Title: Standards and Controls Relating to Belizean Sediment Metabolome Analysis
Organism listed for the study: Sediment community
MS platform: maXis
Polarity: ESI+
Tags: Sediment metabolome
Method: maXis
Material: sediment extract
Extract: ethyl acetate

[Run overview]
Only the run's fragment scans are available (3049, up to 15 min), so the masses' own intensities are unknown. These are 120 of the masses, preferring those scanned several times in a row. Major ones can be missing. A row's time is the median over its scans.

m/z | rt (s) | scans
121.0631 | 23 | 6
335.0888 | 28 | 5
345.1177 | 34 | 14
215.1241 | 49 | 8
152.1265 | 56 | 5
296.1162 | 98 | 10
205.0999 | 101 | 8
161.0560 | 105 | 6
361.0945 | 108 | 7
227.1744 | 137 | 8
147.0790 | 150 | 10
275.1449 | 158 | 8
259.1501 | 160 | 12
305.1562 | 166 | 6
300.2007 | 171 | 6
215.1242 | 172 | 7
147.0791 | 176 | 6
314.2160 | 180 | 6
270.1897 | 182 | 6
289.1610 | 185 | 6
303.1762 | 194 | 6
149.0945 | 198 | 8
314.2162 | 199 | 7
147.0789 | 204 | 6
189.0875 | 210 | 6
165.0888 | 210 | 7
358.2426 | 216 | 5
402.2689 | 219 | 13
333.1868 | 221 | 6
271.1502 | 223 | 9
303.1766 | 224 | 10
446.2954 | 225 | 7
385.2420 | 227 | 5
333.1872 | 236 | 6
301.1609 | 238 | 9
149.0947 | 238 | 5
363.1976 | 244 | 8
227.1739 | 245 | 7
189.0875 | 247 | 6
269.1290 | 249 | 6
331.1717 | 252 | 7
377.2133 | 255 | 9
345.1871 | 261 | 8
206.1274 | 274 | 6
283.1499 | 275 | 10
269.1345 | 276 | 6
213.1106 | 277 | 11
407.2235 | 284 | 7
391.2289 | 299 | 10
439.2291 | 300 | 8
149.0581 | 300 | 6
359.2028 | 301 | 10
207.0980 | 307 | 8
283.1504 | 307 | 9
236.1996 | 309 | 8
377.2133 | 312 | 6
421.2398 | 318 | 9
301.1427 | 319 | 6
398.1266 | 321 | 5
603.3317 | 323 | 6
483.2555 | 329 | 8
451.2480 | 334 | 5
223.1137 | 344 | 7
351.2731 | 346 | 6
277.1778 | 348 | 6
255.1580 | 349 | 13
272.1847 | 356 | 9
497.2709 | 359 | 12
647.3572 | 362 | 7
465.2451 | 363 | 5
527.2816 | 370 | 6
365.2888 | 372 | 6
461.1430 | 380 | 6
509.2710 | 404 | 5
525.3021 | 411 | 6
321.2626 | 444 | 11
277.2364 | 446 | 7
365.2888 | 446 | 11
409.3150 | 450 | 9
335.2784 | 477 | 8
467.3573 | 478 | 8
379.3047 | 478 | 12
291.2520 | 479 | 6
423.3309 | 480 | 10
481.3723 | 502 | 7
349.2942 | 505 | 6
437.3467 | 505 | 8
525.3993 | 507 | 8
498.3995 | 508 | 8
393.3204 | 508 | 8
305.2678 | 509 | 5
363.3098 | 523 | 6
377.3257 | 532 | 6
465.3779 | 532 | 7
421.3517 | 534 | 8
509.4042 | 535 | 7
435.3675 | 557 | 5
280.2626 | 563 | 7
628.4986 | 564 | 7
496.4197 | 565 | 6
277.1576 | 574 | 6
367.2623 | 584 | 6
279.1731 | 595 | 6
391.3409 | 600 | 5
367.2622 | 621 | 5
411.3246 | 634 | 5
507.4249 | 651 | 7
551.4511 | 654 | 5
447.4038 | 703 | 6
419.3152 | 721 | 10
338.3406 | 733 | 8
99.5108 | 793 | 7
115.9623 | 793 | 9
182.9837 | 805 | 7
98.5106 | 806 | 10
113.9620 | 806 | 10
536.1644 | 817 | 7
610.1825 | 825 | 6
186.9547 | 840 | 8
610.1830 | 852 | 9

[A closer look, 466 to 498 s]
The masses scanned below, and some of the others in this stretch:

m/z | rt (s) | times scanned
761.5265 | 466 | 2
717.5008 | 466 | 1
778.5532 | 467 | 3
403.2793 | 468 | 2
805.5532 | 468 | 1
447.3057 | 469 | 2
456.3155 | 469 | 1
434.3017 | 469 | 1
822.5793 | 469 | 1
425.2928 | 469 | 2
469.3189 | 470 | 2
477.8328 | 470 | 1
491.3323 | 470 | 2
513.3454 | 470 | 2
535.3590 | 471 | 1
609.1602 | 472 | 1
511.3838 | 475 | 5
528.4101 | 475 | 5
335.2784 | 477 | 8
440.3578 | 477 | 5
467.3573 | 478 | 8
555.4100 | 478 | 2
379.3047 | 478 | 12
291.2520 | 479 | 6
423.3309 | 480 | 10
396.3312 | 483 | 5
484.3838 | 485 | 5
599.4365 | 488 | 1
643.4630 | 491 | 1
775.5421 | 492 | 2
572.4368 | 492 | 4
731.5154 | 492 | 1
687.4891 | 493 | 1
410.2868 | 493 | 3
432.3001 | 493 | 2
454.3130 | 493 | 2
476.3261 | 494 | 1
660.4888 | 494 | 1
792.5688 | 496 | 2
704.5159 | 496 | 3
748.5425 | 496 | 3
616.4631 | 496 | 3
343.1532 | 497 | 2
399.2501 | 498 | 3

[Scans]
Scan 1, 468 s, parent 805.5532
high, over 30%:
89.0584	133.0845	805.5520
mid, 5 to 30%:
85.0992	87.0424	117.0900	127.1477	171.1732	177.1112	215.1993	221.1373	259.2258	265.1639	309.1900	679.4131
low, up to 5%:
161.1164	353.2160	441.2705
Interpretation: By mass alone: 171.1732 C11H23O+, 161.1164 C8H17O3+, 127.1477 C9H19+, 117.0900 C6H13O2+. Formula: undetermined. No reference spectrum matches.

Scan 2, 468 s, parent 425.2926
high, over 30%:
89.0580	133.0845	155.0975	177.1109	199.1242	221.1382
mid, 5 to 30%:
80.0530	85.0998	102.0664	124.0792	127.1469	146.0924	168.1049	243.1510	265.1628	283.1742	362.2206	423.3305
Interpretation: Best ion formula, uncertain: C21H45O6S+.

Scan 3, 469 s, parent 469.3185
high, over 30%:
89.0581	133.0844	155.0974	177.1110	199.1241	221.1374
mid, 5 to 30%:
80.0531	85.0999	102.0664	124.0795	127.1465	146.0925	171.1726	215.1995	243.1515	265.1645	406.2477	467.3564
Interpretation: By mass alone: 85.0999 C6H13+. Formula: undetermined. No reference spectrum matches.

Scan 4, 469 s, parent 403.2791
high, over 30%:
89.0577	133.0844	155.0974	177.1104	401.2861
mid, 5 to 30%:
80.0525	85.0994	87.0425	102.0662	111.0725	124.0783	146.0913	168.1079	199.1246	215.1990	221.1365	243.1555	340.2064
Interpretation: By mass alone: 146.0913 C5H12N3O2+. Formula: undetermined. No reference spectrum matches.

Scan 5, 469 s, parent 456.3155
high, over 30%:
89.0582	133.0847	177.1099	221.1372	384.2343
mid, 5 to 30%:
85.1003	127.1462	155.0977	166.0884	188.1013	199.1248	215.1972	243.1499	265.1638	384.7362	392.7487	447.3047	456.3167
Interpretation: By mass alone: 85.1003 C6H13+. Formula: undetermined. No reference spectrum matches.

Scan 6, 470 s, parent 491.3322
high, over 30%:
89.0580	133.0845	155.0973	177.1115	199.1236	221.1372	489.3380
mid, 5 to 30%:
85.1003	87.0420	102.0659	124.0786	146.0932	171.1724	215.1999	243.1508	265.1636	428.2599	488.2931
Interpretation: By mass alone: 85.1003 C6H13+. Formula: undetermined. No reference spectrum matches.

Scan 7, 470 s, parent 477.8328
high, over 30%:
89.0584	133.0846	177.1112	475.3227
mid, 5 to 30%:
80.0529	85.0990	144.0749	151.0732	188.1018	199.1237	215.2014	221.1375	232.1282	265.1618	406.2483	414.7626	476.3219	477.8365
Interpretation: By mass alone: 89.0584 C4H9O2+. Commonly read as 89.0584 (polyethylene glycol unit), though other structures fit. Formula: undetermined. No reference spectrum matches.

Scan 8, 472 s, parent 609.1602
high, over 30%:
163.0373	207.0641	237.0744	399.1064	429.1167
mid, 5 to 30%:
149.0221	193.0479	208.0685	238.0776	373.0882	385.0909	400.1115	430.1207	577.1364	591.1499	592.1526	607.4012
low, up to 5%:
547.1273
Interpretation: Ion C31H29O13+, likely [M+H]+ of C31H28O13; structure open.
Peaks:
  429.1167: C22H21O9+
  399.1064: C21H19O8+
  373.0882: C19H17O8+
  237.0744: C12H13O5+
  207.0641: C11H11O4+
  193.0479: C10H9O4+
  163.0373: C9H7O3+
  149.0221: C8H5O3+

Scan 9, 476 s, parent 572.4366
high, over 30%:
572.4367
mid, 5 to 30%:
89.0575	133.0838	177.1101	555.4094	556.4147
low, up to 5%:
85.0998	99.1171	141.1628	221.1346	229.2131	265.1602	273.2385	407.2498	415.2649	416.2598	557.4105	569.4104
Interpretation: By mass alone: 141.1628 C10H21+. Formula: undetermined. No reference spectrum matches.

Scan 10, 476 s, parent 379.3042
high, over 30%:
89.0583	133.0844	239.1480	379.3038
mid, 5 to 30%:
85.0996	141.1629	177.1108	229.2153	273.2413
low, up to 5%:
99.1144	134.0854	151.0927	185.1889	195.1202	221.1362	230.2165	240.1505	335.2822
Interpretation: Ion C20H43O6+, likely [M+H]+ of C20H42O6; structure open. Class: Organooxygen compounds.
Peaks:
  379.3038: C20H43O6+ (precursor)
  273.2413: C16H33O3+
  239.1480: C10H23O6+
  229.2153: C14H29O2+
  221.1362: C10H21O5+
  185.1889: C12H25O+
  177.1108: C8H17O4+
  141.1629: C10H21+
  133.0844: C6H13O3+
  89.0583: C4H9O2+
  85.0996: C6H13+
Candidates for C20H42O6 [M+H]+, with the chance of each:
  2-[2-[2-[2-(2-decoxyethoxy)ethoxy]ethoxy]ethoxy]ethanol, CCCCCCCCCCOCCOCCOCCOCCOCCO, p=43%
  CCCCCCCCC(C)OCCOCCOCCOCCOCCO, p=17%
  CCCCCCC(C)CCOCCOCCOCCOCCOCCO, p=4%
  other, p=36%

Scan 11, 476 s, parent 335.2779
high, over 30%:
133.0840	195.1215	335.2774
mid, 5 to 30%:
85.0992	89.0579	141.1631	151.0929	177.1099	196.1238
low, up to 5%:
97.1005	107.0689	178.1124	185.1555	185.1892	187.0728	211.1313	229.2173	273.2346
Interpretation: Ion C18H39O5+, likely [M+H]+ of C18H38O5; structure open. A better scan would help confirm this.
Peaks:
  335.2774: C18H39O5+ (precursor)
  195.1215: C8H19O5+
  141.1631: C10H21+
Candidates for C18H38O5 [M+H]+, with the chance of each:
  2-[2-[2-(2-decoxyethoxy)ethoxy]ethoxy]ethanol, CCCCCCCCCCOCCOCCOCCOCCO, p=31%
  2-[2-[2-[2-(2-methylnonoxy)ethoxy]ethoxy]ethoxy]ethanol, CCCCCCCC(C)COCCOCCOCCOCCO, p=4%
  2-[2-[2-[2-(3-methylnonoxy)ethoxy]ethoxy]ethoxy]ethanol, CCCCCCC(C)CCOCCOCCOCCOCCO, p=3%
  other, p=62%

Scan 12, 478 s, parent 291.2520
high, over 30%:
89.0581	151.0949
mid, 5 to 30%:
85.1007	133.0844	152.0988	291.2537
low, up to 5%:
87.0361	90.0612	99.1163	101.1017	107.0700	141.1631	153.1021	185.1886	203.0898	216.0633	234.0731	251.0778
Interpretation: Ion C16H35O4+, likely [M+H]+ of C16H34O4; structure open. Class: Organooxygen compounds.
Peaks:
  291.2537: C16H35O4+ (precursor)
  151.0949: C6H15O4+
  141.1631: C10H21+
  85.1007: C6H13+

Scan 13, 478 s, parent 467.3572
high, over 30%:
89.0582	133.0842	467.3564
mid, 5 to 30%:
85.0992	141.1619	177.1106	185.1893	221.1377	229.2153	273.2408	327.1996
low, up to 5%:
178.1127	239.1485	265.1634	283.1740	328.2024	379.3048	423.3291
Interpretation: Ion C24H51O8+, likely [M+H]+ of C24H50O8; structure open. Class: Organooxygen compounds.
Peaks:
  467.3564: C24H51O8+ (precursor)
  423.3291: C22H47O7+
  327.1996: C14H31O8+
  283.1740: C12H27O7+
  273.2408: C16H33O3+
  265.1634: C12H25O6+
  229.2153: C14H29O2+
  221.1377: C10H21O5+
  185.1893: C12H25O+
  177.1106: C8H17O4+
  141.1619: C10H21+
  133.0842: C6H13O3+
  89.0582: C4H9O2+

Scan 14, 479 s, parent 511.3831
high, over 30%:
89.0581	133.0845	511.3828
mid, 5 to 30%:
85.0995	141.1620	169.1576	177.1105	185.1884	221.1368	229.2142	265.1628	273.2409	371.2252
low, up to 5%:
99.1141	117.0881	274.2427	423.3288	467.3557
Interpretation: [M+H]+ of C26H54O9; a weak lead is CCCCCCCCCCOCCOCCOCCOCCOCCOCCOCCOCCO or something close to it. Class: Organooxygen compounds.
Peaks:
  511.3828: C26H55O9+ (precursor)
  467.3557: C24H51O8+
  423.3288: C22H47O7+
  371.2252: C16H35O9+
  273.2409: C16H33O3+
  265.1628: C12H25O6+
  229.2142: C14H29O2+
  221.1368: C10H21O5+
  185.1884: C12H25O+
  177.1105: C8H17O4+
  169.1576: C11H21O+
  141.1620: C10H21+
  133.0845: C6H13O3+
  89.0581: C4H9O2+
Candidates for C26H54O9 [M+H]+, with the chance of each:
  CCCCCCCCCCOCCOCCOCCOCCOCCOCCOCCOCCO, p=27%
  other, p=73%

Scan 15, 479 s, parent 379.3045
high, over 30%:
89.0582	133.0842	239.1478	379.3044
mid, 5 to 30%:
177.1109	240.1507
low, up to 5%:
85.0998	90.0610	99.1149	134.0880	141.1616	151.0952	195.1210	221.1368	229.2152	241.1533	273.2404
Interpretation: Ion C20H43O6+, likely [M+H]+ of C20H42O6; structure open. Class: Organooxygen compounds.
Peaks:
  379.3044: C20H43O6+ (precursor)
  239.1478: C10H23O6+
  177.1109: C8H17O4+
  133.0842: C6H13O3+
  89.0582: C4H9O2+
  85.0998: C6H13+
Candidates for C20H42O6 [M+H]+, with the chance of each:
  2-[2-[2-[2-(2-decoxyethoxy)ethoxy]ethoxy]ethoxy]ethanol, CCCCCCCCCCOCCOCCOCCOCCOCCO, p=43%
  CCCCCCCCC(C)OCCOCCOCCOCCOCCO, p=17%
  CCCCCCC(C)CCOCCOCCOCCOCCOCCO, p=4%
  other, p=36%

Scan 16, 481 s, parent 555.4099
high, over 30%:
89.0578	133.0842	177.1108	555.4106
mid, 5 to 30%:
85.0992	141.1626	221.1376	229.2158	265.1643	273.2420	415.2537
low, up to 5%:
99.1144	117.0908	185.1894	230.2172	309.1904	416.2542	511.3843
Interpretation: By mass alone: 141.1626 C10H21+, 117.0908 C6H13O2+. Tentative formulas, best first: C29H55N4O6+ 0.09. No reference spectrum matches.

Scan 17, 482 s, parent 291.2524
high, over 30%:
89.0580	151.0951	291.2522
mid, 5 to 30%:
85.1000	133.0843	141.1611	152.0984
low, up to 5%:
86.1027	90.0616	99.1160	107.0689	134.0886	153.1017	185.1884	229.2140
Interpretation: Ion C16H35O4+, likely [M+H]+ of C16H34O4; structure open. Class: Organooxygen compounds.
Peaks:
  291.2522: C16H35O4+ (precursor)
  151.0951: C6H15O4+
  107.0689: C4H11O3+
  85.1000: C6H13+

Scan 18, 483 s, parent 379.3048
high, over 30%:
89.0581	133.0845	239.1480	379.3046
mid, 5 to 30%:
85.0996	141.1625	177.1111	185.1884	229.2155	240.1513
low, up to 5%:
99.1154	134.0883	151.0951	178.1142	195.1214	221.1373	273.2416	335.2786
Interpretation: Ion C20H43O6+, likely [M+H]+ of C20H42O6; structure open. Class: Organooxygen compounds.
Peaks:
  379.3046: C20H43O6+ (precursor)
  273.2416: C16H33O3+
  239.1480: C10H23O6+
  229.2155: C14H29O2+
  221.1373: C10H21O5+
  195.1214: C8H19O5+
  185.1884: C12H25O+
  177.1111: C8H17O4+
  151.0951: C6H15O4+
  141.1625: C10H21+
  133.0845: C6H13O3+
  89.0581: C4H9O2+
  85.0996: C6H13+
Candidates for C20H42O6 [M+H]+, with the chance of each:
  2-[2-[2-[2-(2-decoxyethoxy)ethoxy]ethoxy]ethoxy]ethanol, CCCCCCCCCCOCCOCCOCCOCCOCCO, p=43%
  CCCCCCCCC(C)OCCOCCOCCOCCOCCO, p=17%
  CCCCCCC(C)CCOCCOCCOCCOCCOCCO, p=4%
  other, p=36%

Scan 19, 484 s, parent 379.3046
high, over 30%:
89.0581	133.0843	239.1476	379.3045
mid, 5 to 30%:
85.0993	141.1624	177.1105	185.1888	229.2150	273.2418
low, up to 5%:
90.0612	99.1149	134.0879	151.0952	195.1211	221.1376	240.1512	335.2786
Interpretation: Ion C20H43O6+, likely [M+H]+ of C20H42O6; structure open. Class: Organooxygen compounds.
Peaks:
  379.3045: C20H43O6+ (precursor)
  239.1476: C10H23O6+
  229.2150: C14H29O2+
  221.1376: C10H21O5+
  195.1211: C8H19O5+
  185.1888: C12H25O+
  177.1105: C8H17O4+
  151.0952: C6H15O4+
  141.1624: C10H21+
  133.0843: C6H13O3+
Candidates for C20H42O6 [M+H]+, with the chance of each:
  2-[2-[2-[2-(2-decoxyethoxy)ethoxy]ethoxy]ethoxy]ethanol, CCCCCCCCCCOCCOCCOCCOCCOCCO, p=43%
  CCCCCCCCC(C)OCCOCCOCCOCCOCCO, p=17%
  CCCCCCC(C)CCOCCOCCOCCOCCOCCO, p=4%
  other, p=36%

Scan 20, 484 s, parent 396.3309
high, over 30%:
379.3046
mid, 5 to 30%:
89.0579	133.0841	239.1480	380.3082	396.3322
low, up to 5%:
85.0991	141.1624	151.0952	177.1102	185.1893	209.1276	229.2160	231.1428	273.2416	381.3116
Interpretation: Appears at about the same time as scan 10, and together they fit one molecule, C20H42O6, as [M+H]+ there and [M+NH4]+ here. The ion is then C20H46NO6+.

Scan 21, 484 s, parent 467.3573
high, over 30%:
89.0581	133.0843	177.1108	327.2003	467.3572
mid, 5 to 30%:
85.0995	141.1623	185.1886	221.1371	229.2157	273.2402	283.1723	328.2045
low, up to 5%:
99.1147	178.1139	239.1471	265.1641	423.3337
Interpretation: Ion C24H51O8+, likely [M+H]+ of C24H50O8; structure open. Class: Organooxygen compounds.
Peaks:
  467.3572: C24H51O8+ (precursor)
  327.2003: C14H31O8+
  283.1723: C12H27O7+
  273.2402: C16H33O3+
  239.1471: C10H23O6+
  221.1371: C10H21O5+
  185.1886: C12H25O+
  177.1108: C8H17O4+
  141.1623: C10H21+
  133.0843: C6H13O3+

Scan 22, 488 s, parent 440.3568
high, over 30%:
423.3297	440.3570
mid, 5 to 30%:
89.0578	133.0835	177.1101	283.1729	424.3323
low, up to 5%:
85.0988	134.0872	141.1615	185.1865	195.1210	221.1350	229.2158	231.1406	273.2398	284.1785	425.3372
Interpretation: Best ion formula, uncertain: C22H50NO7+. This ion alone may not settle the call.
Peaks:
  423.3297: C22H47O7+
  283.1729: C12H27O7+
  177.1101: C8H17O4+

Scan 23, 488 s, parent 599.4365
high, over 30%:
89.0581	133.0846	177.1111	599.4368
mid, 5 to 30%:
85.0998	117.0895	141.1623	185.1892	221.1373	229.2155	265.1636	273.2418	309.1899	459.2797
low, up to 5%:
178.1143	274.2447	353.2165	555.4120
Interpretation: By mass alone: 141.1623 C10H21+. Formula: undetermined. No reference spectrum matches.

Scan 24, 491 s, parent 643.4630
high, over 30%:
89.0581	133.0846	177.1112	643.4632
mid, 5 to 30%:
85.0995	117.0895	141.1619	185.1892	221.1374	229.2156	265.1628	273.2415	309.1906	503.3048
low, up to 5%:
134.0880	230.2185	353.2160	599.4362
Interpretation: Formula: undetermined. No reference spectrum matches.

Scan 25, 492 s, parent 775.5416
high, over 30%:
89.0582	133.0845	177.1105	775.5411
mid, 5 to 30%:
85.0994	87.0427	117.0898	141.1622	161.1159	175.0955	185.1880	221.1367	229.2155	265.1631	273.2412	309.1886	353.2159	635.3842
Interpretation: By mass alone: 161.1159 C8H17O3+, 141.1622 C10H21+. Formula: undetermined. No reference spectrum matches.

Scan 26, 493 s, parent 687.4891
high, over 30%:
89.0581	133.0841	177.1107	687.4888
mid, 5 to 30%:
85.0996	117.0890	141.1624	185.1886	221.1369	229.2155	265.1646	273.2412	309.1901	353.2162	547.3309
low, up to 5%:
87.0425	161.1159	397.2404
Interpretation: By mass alone: 161.1159 C8H17O3+, 141.1624 C10H21+. Tentative formulas, best first: C35H67N4O9+ 0.11. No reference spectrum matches.

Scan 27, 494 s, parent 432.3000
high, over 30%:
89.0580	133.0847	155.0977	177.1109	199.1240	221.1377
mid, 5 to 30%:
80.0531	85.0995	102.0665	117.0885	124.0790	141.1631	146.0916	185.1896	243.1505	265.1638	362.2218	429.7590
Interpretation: By mass alone: 146.0916 C5H12N3O2+, 141.1631 C10H21+. Formula: undetermined. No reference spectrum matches.

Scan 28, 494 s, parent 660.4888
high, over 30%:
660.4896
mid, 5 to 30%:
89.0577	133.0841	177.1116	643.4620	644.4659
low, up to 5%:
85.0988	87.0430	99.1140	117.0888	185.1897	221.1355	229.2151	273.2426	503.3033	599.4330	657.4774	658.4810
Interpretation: By mass alone: 87.0430 C4H7O2+. Formula: undetermined. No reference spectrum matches.

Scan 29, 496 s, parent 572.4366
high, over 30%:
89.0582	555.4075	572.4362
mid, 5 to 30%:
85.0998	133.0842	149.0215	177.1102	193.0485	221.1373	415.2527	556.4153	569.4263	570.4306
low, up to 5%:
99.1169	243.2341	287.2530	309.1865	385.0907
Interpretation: Ion C28H62NO10+, likely [M+NH4]+ of C28H58O10; structure open. Class: Organooxygen compounds. A better scan would help confirm this.
Peaks:
  555.4075: C28H59O10+
  415.2527: C18H39O10+
  221.1373: C10H21O5+
  193.0485: C10H9O4+
  177.1102: C8H17O4+
  149.0215: C8H5O3+
  133.0842: C6H13O3+
  99.1169: C7H15+
  89.0582: C4H9O2+
  85.0998: C6H13+
Candidates for C28H58O10 [M+NH4]+, with the chance of each:
  CCCCCCCCCCOCCOCCOCCOCCOCCOCCOCCOCCOCCO, p=49%
  CC(C)CCCCCCCOCCOCCOCCOCCOCCOCCOCCOCCOCCO, p=3%
  other, p=48%

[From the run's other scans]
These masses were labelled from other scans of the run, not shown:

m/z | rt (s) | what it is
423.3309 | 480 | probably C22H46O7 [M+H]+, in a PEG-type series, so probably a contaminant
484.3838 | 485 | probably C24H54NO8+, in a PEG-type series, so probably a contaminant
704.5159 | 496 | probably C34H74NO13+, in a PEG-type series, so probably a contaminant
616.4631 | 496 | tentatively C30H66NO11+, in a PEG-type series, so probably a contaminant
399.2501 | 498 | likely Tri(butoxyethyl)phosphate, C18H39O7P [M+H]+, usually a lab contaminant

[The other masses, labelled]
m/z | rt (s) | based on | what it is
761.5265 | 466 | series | probably a PEG-type polymer or detergent, one of a series 44.026 Da apart in neutral mass
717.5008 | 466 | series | probably a PEG-type polymer or detergent, one of a series 44.026 Da apart in neutral mass
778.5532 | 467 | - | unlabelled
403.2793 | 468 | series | probably a PEG-type polymer or detergent, one of a series 44.026 Da apart in neutral mass
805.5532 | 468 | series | probably a PEG-type polymer or detergent, one of a series 44.026 Da apart in neutral mass
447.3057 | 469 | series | probably a PEG-type polymer or detergent, one of a series 44.026 Da apart in neutral mass
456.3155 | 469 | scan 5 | unlabelled
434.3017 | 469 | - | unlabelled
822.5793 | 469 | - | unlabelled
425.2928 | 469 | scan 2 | tentatively C21H45O6S+, in a PEG-type series, so probably a contaminant
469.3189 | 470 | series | probably a PEG-type polymer or detergent, one of a series 44.026 Da apart in neutral mass
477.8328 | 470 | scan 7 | unlabelled
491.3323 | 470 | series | probably a PEG-type polymer or detergent, one of a series 44.026 Da apart in neutral mass
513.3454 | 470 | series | probably a PEG-type polymer or detergent, one of a series 44.026 Da apart in neutral mass
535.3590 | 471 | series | probably a PEG-type polymer or detergent, one of a series 44.026 Da apart in neutral mass
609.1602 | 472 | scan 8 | probably C31H28O13 [M+H]+
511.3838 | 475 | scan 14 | tentatively CCCCCCCCCCOCCOCCOCCOCCOCCOCCOCCOCCO or an isomer, C26H54O9 [M+H]+, usually a lab contaminant
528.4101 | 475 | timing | probably [M+NH4]+ of the molecule that gives 511.3838 (tentatively CCCCCCCCCCOCCOCCOCCOCCOCCOCCOCCOCCO or an isomer), usually a lab contaminant
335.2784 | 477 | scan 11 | probably C18H38O5 [M+H]+, in a PEG-type series, so probably a contaminant
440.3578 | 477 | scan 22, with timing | probably [M+NH4]+ of the molecule that gives 423.3309 (C22H46O7), in a PEG-type series, so probably a contaminant
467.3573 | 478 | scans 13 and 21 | probably C24H50O8 [M+H]+, in a PEG-type series, so probably a contaminant
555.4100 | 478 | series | probably a PEG-type polymer or detergent, one of a series 44.026 Da apart in neutral mass
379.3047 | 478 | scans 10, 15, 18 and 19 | probably C20H42O6 [M+H]+, in a PEG-type series, so probably a contaminant
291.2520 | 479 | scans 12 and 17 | probably C16H34O4 [M+H]+, in a PEG-type series, so probably a contaminant
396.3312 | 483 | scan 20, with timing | probably [M+NH4]+ of the molecule that gives 379.3047 (C20H42O6), in a PEG-type series, so probably a contaminant
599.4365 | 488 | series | probably a PEG-type polymer or detergent, one of a series 44.026 Da apart in neutral mass
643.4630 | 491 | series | probably a PEG-type polymer or detergent, one of a series 44.026 Da apart in neutral mass
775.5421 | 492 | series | probably a PEG-type polymer or detergent, one of a series 44.026 Da apart in neutral mass
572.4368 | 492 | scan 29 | probably C28H58O10 [M+NH4]+, in a PEG-type series, so probably a contaminant
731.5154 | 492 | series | probably a PEG-type polymer or detergent, one of a series 44.026 Da apart in neutral mass
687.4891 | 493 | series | probably a PEG-type polymer or detergent, one of a series 44.026 Da apart in neutral mass
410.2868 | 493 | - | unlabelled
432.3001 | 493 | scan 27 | unlabelled
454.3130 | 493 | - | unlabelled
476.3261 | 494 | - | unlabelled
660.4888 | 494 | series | probably a PEG-type polymer or detergent, one of a series 44.026 Da apart in neutral mass
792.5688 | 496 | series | probably a PEG-type polymer or detergent, one of a series 44.026 Da apart in neutral mass
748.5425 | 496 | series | probably a PEG-type polymer or detergent, one of a series 44.026 Da apart in neutral mass
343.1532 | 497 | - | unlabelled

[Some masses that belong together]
- At 475 s, 2 masses probably come from one molecule, tentatively CCCCCCCCCCOCCOCCOCCOCCOCCOCCOCCOCCO or an isomer (C26H54O9), usually a lab contaminant: 511.3838 [M+H]+ and 528.4101 [M+NH4]+.
- At 478 s, 2 masses probably come from one molecule, C20H42O6, in a PEG-type series, so probably a contaminant: 379.3047 [M+H]+ and 396.3312 [M+NH4]+.
- At 480 s, 2 masses probably come from one molecule, C22H46O7, in a PEG-type series, so probably a contaminant: 423.3309 [M+H]+ and 440.3578 [M+NH4]+.